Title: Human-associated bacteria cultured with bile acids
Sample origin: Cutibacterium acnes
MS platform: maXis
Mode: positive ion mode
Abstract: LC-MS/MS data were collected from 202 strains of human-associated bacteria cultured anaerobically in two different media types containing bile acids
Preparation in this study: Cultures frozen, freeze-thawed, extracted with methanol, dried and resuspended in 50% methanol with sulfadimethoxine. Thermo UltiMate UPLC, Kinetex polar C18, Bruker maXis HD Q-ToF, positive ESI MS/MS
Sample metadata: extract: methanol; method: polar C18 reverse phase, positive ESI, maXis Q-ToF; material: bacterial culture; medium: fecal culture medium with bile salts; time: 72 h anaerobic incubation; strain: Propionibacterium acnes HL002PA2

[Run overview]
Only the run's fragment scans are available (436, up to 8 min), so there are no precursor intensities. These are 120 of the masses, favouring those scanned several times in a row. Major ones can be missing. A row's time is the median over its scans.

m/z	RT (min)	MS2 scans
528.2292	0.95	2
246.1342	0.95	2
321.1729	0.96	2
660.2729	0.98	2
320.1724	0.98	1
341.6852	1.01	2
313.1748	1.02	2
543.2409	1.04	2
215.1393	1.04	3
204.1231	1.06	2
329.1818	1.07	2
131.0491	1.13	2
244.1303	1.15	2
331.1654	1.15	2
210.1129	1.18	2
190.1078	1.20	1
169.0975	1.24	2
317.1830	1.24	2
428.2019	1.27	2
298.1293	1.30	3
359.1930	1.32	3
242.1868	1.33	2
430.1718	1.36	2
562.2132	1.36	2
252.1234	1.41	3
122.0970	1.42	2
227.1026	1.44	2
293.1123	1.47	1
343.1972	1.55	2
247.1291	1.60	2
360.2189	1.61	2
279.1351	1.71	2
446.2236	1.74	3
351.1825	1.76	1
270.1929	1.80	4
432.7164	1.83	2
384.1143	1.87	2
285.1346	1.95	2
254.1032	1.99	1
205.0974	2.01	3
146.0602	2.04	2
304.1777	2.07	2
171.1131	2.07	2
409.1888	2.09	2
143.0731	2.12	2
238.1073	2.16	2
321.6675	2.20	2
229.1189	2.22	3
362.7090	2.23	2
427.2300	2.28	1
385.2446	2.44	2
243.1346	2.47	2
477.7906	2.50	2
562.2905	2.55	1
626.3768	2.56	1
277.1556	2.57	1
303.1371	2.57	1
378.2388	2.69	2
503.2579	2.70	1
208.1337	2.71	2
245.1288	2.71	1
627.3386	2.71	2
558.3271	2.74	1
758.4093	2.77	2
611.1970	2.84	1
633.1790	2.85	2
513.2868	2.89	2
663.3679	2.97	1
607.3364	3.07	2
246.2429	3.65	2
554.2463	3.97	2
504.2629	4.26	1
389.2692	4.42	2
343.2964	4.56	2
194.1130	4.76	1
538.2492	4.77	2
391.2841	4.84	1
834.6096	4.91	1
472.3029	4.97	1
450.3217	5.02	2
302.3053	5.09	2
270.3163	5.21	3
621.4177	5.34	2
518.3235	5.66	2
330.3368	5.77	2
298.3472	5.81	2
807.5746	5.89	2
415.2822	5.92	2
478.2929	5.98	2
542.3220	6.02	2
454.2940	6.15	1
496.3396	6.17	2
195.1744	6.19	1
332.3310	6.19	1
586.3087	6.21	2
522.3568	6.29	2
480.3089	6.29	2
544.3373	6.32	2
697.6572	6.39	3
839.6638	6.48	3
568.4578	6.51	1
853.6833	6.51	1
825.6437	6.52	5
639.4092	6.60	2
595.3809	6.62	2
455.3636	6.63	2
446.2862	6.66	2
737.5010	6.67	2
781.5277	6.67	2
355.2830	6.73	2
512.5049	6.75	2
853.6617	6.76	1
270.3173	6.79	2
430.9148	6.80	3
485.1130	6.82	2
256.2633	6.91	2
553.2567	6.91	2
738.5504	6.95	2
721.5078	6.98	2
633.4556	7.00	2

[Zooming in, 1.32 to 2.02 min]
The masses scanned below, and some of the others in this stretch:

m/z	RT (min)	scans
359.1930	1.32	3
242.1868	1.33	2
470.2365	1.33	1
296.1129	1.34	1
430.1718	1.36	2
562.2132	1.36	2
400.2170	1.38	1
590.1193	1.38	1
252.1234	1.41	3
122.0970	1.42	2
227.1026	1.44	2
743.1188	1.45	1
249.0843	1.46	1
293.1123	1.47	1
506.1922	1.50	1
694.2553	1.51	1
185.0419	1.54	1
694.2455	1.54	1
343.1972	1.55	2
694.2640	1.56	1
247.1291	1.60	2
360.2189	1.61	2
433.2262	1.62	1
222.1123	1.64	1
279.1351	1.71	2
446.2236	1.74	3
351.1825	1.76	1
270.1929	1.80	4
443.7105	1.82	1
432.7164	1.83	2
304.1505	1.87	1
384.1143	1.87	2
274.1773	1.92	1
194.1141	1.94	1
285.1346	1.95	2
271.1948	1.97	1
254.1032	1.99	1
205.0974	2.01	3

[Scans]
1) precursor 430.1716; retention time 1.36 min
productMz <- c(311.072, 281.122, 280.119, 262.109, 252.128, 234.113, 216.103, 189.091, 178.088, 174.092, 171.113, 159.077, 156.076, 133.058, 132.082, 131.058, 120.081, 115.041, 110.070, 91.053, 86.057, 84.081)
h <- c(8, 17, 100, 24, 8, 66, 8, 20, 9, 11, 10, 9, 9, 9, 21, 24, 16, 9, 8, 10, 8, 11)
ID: C19H28NO10+; most likely C19H27NO10 as [M+H]+. No structure assigned. (p = 0.89).
Peak assignments:
  84.081 C5H10N+
  120.081 C8H10N+
  174.092 C11H12NO+
  189.091 C12H13O2+
  216.103 C13H14NO2+
  234.113 C13H16NO3+
  280.119 C14H18NO5+

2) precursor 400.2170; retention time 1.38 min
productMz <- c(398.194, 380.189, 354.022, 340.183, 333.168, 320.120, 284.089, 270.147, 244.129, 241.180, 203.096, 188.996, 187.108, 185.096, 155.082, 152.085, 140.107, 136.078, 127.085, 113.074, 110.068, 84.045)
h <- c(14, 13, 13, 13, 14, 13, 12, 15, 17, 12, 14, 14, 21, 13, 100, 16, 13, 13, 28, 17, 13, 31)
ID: By mass alone: 140.107 C8H14NO+. Formula: undetermined. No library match.

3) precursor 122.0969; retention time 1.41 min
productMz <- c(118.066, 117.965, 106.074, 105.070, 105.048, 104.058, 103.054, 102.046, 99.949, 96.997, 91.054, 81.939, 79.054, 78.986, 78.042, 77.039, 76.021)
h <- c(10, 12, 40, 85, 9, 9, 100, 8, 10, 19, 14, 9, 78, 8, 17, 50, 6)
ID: Precursor loses NH3 to 105.070, CH5N to 91.054, C2H7N to 77.039. By mass alone: 105.070 C8H9+, 91.054 C7H7+, 79.054 C6H7+, 77.039 C6H5+. Tentative formulas, best first: C8H12N+, score 0.45. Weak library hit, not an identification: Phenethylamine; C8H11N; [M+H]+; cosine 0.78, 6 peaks.

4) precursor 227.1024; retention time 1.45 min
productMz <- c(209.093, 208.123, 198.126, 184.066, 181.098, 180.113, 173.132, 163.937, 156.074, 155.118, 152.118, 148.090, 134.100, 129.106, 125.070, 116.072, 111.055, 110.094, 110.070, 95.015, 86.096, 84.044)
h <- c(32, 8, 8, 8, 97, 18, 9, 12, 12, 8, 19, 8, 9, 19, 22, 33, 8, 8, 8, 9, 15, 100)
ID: C10H15N2O4+; most likely C10H14N2O4 as [M+H]+. No structure assigned. (p = 0.80). Likely class: Carboxylic acids and derivatives.
Peak assignments:
  84.044 C4H6NO+
  86.096 C5H12N+
  111.055 C5H7N2O+
  116.072 C5H10NO2+
  125.070 C6H9N2O+
  155.118 C8H15N2O+ (loss of C2O3)
  181.098 C9H13N2O2+ (loss of CH2O2)
  209.093 C10H13N2O3+ (loss of H2O)

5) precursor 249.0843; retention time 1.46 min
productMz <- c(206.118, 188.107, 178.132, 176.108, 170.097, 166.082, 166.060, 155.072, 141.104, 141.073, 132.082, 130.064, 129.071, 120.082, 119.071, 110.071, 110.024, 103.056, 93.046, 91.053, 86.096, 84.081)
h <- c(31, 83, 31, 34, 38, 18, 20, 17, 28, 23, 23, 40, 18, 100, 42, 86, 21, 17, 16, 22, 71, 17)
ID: Elutes with scan 4, and together they fit one molecule, C10H14N2O4, as [M+H]+ there and [M+Na]+ here. That would make the ion C10H14N2NaO4+.

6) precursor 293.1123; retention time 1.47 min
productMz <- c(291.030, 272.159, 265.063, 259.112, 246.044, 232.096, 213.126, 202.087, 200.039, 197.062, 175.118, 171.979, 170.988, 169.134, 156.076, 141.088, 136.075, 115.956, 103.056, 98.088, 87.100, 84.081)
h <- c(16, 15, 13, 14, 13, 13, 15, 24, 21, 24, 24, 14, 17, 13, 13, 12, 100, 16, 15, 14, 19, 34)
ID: Ion formula probably C14H17N2O5+. A better scan would help confirm this. Some main peaks are unassigned, so the spectrum may be mixed.

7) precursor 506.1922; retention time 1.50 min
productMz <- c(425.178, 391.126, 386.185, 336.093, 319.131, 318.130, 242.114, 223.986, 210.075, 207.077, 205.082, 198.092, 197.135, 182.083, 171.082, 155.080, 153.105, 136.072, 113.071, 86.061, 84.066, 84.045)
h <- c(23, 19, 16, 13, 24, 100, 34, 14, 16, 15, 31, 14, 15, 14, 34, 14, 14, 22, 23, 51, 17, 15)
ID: By mass alone: 113.071 C5H9N2O+, 84.045 C4H6NO+. Possible markers: 84.045 (glutamate or glutamine fragment). Formula: undetermined. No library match.

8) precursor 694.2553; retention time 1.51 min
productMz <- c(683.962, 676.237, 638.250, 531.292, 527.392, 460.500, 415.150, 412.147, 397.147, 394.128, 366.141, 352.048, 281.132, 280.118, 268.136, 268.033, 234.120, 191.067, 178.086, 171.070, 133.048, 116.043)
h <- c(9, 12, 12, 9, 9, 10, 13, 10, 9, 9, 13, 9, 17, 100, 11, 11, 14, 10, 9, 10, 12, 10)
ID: Ion formula probably C29H44NO18+. A better scan would help confirm this. (p = 0.77).
Peak assignments:
  178.086 C10H12NO2+
  280.118 C14H18NO5+
  281.132 C22H17+
  366.141 C14H24NO10+
  397.147 C19H25O9+
  412.147 C15H26NO12+

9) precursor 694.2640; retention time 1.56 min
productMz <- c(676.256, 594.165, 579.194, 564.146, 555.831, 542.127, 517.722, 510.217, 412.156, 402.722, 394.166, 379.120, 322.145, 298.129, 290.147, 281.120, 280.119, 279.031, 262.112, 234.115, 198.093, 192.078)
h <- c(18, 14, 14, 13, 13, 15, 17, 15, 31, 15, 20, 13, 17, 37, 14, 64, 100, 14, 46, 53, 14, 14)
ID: Precursor loses H2O to 676.256. Formula: undetermined. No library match.

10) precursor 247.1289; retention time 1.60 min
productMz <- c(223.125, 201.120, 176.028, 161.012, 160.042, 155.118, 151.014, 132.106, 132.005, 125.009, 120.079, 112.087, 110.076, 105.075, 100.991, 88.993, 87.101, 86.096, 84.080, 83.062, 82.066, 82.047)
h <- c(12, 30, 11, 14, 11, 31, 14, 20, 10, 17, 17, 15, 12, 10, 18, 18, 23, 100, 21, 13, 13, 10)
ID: Ion formula probably C10H19N2O5+.

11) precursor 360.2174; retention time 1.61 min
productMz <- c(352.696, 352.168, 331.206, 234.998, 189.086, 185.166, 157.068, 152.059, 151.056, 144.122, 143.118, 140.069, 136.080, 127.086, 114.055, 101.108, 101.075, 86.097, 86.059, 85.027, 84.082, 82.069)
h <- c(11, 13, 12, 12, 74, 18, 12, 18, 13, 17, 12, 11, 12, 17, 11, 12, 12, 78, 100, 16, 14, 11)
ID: Ion formula probably C21H30NO4+. A better scan would help confirm this. Some main peaks are unassigned, so the spectrum may be mixed.

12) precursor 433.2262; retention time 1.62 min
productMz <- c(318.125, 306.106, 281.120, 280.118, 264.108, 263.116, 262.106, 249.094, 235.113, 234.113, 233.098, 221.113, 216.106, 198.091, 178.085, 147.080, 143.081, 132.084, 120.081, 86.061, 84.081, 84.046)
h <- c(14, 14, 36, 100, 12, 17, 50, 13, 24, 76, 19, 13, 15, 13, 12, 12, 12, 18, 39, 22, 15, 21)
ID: By mass alone: 143.081 C6H11N2O2+, 120.081 C8H10N+, 86.061 C4H8NO+, 84.081 C5H10N+. Possible markers: 120.081 (phenylalanine immonium), 84.081 (lysine or pipecolate immonium). Formula: undetermined. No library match.

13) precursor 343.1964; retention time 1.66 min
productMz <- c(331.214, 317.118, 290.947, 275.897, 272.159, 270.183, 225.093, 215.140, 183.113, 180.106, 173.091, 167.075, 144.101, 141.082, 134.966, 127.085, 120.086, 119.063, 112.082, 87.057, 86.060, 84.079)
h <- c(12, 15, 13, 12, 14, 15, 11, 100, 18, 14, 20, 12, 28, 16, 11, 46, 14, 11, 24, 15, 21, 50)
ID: Ion formula probably C15H27N4O5+. A better scan would help confirm this.

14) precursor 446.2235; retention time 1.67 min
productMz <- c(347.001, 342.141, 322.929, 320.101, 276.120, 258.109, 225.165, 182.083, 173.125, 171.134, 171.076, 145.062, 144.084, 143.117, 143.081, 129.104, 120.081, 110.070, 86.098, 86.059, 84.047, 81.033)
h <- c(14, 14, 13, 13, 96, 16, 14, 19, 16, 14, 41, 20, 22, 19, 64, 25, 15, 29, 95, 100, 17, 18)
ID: C18H32N5O8+; most likely C18H31N5O8 as [M+H]+. No structure assigned. A better scan would help confirm this. (p = 0.80).
Peak assignments:
  81.033 C5H5O+
  120.081 C8H10N+
  143.081 C6H11N2O2+
  143.117 C7H15N2O+
  171.076 C7H11N2O3+
  258.109 C10H16N3O5+
  320.101 C15H16N2O6+•
  342.141 C13H20N5O6+

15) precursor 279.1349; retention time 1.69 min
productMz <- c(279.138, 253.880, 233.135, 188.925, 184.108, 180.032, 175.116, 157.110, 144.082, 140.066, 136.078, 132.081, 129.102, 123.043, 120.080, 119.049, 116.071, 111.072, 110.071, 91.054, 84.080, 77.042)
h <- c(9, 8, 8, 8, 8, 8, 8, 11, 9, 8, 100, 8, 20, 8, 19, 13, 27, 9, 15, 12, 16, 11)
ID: The ion is C14H19N2O4+. A better scan would help confirm this. Some main peaks are unassigned, so the spectrum may be mixed.

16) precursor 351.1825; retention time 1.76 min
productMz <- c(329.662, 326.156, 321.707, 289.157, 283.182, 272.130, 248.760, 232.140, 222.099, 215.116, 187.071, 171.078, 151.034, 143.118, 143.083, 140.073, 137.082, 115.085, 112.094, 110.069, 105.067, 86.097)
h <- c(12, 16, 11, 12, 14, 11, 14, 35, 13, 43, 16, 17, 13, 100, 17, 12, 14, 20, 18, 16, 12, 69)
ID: Ion formula probably C19H28ClN2O2+. A better scan would help confirm this.

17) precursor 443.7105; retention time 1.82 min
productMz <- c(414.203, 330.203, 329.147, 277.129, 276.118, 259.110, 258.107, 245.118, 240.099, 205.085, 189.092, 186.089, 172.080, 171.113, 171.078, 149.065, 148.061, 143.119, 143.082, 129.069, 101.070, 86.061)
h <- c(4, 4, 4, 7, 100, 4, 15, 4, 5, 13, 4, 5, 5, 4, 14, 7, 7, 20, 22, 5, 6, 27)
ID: By mass alone: 143.119 C7H15N2O+, 143.082 C6H11N2O2+. Formula: undetermined. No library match.

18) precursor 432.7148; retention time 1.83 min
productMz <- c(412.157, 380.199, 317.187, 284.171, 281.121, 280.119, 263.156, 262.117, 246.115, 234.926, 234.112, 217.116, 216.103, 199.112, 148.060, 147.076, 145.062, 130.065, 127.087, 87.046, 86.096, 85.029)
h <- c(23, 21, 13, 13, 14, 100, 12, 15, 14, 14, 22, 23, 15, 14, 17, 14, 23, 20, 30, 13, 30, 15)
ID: By mass alone: 147.076 C5H11N2O3+, 130.065 C9H8N+, 86.096 C5H12N+, 85.029 C4H5O2+. Possible markers: 130.065 (indole methylene), 86.096 (leucine or isoleucine immonium). Formula: undetermined. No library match.

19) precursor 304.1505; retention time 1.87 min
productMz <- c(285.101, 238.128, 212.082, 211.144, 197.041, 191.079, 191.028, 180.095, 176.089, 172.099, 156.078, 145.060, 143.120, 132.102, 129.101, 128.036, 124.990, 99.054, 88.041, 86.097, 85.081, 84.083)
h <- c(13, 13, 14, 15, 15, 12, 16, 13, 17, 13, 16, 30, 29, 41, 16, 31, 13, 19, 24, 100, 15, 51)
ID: Ion formula probably C12H22N3O6+.

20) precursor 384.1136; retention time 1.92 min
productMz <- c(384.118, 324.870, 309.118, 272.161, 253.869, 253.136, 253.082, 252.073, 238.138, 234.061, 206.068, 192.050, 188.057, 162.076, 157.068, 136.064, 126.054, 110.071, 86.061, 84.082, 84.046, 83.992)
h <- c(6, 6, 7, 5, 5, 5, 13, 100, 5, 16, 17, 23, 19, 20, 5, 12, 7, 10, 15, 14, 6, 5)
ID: Tentatively S-N6-succinyladenosine, O=C(O)CC(Nc1ncnc2c1ncn2C1OC(CO)C(O)C1O)C(=O)O (C14H17N5O8, [M+H]+). (p = 0.51). Likely class: Purine nucleosides.
Peak assignments:
  84.082 C5H10N+
  86.061 C4H8NO+
  110.071 C5H8N3+
  126.054 C6H8NO2+
  136.064 C7H8N2O+•
  162.076 C6H12NO4+
  188.057 C8H6N5O+
  192.050 C6H10NO6+
  206.068 C8H8N5O2+
  252.073 C9H10N5O4+
  253.082 C11H13N2O5+
  309.118 C13H17N4O5+ (loss of CHNO3)
  384.118 precursor
Chance of each structure for C14H17N5O8 [M+H]+:
  S-N6-succinyladenosine, O=C(O)CC(Nc1ncnc2c1ncn2C1OC(CO)C(O)C1O)C(=O)O 51%
  none of these 49%

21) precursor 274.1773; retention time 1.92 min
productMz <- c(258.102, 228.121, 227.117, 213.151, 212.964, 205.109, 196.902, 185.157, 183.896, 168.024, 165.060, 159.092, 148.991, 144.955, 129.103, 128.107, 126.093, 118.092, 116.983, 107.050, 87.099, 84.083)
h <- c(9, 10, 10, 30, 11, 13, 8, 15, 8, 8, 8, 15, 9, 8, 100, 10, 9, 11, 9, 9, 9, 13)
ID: C12H24N3O4+; most likely C12H23N3O4 as [M+H]+. No structure assigned. A better scan would help confirm this. (p = 0.71).
Peak assignments:
  107.050 C7H7O+
  128.107 C7H14NO+
  129.103 C6H13N2O+
  159.092 C10H11N2+
  205.109 C12H15NO2+•
Chance of each structure for C12H23N3O4 [M+H]+:
  Gly-Val-Val, CC(C)C(NC(=O)C(NC(=O)CN)C(C)C)C(=O)O 13%
  none of these 87%

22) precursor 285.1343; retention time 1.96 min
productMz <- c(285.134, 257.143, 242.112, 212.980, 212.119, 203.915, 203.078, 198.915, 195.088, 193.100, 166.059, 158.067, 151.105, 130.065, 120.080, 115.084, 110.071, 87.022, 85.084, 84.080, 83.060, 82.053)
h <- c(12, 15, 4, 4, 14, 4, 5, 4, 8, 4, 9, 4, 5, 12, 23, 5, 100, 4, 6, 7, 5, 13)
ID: Tentatively CYCLO(-HIS-PHE), O=C1NC(Cc2cnc[nH]2)C(=O)NC1Cc1ccccc1 or a related isomer (C15H16N4O2, [M+H]+). (p = 0.66). Likely class: Carboxylic acids and derivatives.
Peak assignments:
  83.060 C4H7N2+
  84.080 C5H10N+
  110.071 C5H8N3+
  120.080 C8H10N+
  130.065 C9H8N+
  195.088 C8H11N4O2+ (loss of C7H6)
  212.119 C13H14N3+ (loss of C2H3NO2)
  285.134 precursor

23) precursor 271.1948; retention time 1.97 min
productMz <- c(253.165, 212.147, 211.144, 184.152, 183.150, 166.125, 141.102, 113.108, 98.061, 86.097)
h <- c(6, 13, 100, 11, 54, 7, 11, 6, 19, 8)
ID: By mass alone: 113.108 C6H13N2+, 86.097 C5H12N+. Formula: undetermined. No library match.

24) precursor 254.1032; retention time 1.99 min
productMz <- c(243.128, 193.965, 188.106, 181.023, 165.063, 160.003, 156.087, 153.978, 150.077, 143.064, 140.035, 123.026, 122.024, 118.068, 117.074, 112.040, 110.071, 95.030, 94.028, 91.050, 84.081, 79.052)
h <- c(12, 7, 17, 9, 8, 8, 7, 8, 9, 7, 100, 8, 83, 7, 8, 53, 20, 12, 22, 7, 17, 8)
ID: Ion formula probably C12H16NO5+. (p = 0.56).
Peak assignments:
  84.081 C5H10N+
  112.040 C5H6NO2+
  122.024 C6H4NO2+
  140.035 C6H6NO3+

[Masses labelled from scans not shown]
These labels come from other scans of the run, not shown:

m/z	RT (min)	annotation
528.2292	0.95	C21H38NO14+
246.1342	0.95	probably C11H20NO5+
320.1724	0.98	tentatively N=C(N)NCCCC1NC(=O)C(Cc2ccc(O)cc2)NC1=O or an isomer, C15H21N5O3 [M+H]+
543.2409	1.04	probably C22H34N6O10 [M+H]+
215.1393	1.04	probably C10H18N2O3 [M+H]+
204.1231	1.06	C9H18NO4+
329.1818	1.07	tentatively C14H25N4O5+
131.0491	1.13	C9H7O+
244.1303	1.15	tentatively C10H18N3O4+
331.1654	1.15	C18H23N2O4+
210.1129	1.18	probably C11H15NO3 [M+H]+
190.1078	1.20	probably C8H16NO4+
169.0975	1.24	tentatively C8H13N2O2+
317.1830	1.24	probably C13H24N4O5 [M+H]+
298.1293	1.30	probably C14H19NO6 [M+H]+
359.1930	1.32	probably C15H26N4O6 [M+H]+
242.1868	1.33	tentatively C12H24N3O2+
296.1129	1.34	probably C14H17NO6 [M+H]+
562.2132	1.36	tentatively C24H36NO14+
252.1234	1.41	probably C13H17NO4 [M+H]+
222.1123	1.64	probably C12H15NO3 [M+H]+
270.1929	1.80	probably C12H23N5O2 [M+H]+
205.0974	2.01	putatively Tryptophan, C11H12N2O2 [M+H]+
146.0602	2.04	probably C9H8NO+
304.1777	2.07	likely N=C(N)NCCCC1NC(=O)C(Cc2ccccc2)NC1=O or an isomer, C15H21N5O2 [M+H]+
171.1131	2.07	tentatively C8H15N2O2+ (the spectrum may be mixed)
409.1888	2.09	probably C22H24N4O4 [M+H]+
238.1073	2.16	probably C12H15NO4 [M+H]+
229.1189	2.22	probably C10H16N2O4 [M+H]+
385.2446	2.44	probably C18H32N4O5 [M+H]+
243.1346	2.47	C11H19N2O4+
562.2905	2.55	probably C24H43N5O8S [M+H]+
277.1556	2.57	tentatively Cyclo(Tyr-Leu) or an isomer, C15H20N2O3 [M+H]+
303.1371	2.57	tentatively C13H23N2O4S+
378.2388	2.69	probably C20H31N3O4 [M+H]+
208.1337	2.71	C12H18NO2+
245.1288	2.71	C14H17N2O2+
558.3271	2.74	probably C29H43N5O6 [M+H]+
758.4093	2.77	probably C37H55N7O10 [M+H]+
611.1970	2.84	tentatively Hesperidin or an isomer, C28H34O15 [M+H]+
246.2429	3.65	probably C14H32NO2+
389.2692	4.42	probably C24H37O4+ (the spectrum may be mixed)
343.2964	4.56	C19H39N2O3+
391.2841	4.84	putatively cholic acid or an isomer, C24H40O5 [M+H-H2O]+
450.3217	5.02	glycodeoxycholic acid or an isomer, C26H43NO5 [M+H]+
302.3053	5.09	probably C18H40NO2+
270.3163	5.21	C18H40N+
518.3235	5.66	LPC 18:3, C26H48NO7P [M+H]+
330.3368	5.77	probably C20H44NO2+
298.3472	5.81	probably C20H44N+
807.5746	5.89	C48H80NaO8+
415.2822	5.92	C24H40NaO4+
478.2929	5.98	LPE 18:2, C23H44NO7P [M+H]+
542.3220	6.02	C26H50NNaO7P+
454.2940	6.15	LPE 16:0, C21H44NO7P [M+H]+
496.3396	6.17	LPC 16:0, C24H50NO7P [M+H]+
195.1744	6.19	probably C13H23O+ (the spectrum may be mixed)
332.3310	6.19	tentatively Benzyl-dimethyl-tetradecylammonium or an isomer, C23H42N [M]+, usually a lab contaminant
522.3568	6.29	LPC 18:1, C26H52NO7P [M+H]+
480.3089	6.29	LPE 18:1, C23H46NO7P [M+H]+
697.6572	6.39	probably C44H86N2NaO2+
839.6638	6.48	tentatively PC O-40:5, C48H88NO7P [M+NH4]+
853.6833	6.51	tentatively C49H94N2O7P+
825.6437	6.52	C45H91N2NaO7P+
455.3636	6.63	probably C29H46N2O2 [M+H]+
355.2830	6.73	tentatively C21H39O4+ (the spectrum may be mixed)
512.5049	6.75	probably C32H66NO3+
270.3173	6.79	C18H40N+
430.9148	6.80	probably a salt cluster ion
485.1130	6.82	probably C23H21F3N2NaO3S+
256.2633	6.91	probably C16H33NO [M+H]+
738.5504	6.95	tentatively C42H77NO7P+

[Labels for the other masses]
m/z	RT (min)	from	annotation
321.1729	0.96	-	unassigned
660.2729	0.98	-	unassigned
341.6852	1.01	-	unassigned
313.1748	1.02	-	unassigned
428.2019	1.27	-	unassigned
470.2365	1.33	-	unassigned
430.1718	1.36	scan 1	probably C19H27NO10 [M+H]+
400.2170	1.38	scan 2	unassigned
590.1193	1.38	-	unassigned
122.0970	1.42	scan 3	unassigned
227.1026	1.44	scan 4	probably C10H14N2O4 [M+H]+
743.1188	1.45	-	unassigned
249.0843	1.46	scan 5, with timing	probably [M+Na]+ of the molecule that gives 227.1026 (C10H14N2O4)
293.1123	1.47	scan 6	tentatively C14H17N2O5+ (the spectrum may be mixed)
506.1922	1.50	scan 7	unassigned
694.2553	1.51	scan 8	tentatively C29H44NO18+
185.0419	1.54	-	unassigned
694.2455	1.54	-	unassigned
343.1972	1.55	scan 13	tentatively C15H27N4O5+
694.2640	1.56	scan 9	unassigned
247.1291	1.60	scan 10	tentatively C10H19N2O5+
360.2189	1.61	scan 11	tentatively C21H30NO4+ (the spectrum may be mixed)
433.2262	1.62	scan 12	unassigned
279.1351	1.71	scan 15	probably C14H19N2O4+ (the spectrum may be mixed)
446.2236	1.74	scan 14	probably C18H31N5O8 [M+H]+
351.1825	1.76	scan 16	tentatively C19H28ClN2O2+
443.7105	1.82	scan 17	unassigned
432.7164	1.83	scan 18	unassigned
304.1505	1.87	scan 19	tentatively C12H22N3O6+
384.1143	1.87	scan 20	tentatively S-N6-succinyladenosine, C14H17N5O8 [M+H]+
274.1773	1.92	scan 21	probably C12H23N3O4 [M+H]+
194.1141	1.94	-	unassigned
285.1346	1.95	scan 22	tentatively CYCLO(-HIS-PHE) or an isomer, C15H16N4O2 [M+H]+
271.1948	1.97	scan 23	unassigned
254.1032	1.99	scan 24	tentatively C12H16NO5+
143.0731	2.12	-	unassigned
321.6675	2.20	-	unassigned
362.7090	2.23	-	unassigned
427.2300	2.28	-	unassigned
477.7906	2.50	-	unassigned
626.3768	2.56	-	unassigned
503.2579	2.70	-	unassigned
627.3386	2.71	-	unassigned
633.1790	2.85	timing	probably [M+Na]+ of the molecule that gives 611.1970 (tentatively Hesperidin or an isomer)
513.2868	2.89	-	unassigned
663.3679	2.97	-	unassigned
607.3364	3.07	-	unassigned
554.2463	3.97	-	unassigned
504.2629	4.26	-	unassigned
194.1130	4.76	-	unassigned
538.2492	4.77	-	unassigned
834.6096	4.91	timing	probably [2M+NH4]+ of the molecule that gives 391.2841 (putatively cholic acid or an isomer)
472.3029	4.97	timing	probably [M+Na]+ of the molecule that gives 450.3217 (glycodeoxycholic acid or an isomer)
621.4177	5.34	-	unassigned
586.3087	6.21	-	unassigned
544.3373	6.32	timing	probably [M+Na]+ of the molecule that gives 522.3568 (LPC 18:1)
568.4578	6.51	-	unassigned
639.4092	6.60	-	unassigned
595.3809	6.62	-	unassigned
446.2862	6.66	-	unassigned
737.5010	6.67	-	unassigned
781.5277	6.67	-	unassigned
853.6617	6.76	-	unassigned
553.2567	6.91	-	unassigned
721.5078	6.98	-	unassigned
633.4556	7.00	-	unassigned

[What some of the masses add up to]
- At 1.44 min, 2 masses probably come from one molecule, C10H14N2O4: 227.1026 [M+H]+ and 249.0843 [M+Na]+.
- At 2.84 min, 2 masses probably come from one molecule, tentatively Hesperidin or an isomer (C28H34O15): 611.1970 [M+H]+ and 633.1790 [M+Na]+.
- At 4.84 min, 2 masses probably come from one molecule, putatively cholic acid or an isomer (C24H40O5): 391.2841 [M+H-H2O]+ and 834.6096 [2M+NH4]+.
- At 5.02 min, 2 masses probably come from one molecule, glycodeoxycholic acid or an isomer (C26H43NO5): 450.3217 [M+H]+ and 472.3029 [M+Na]+.
- At 6.29 min, 2 masses probably come from one molecule, LPC 18:1 (C26H52NO7P): 522.3568 [M+H]+ and 544.3373 [M+Na]+.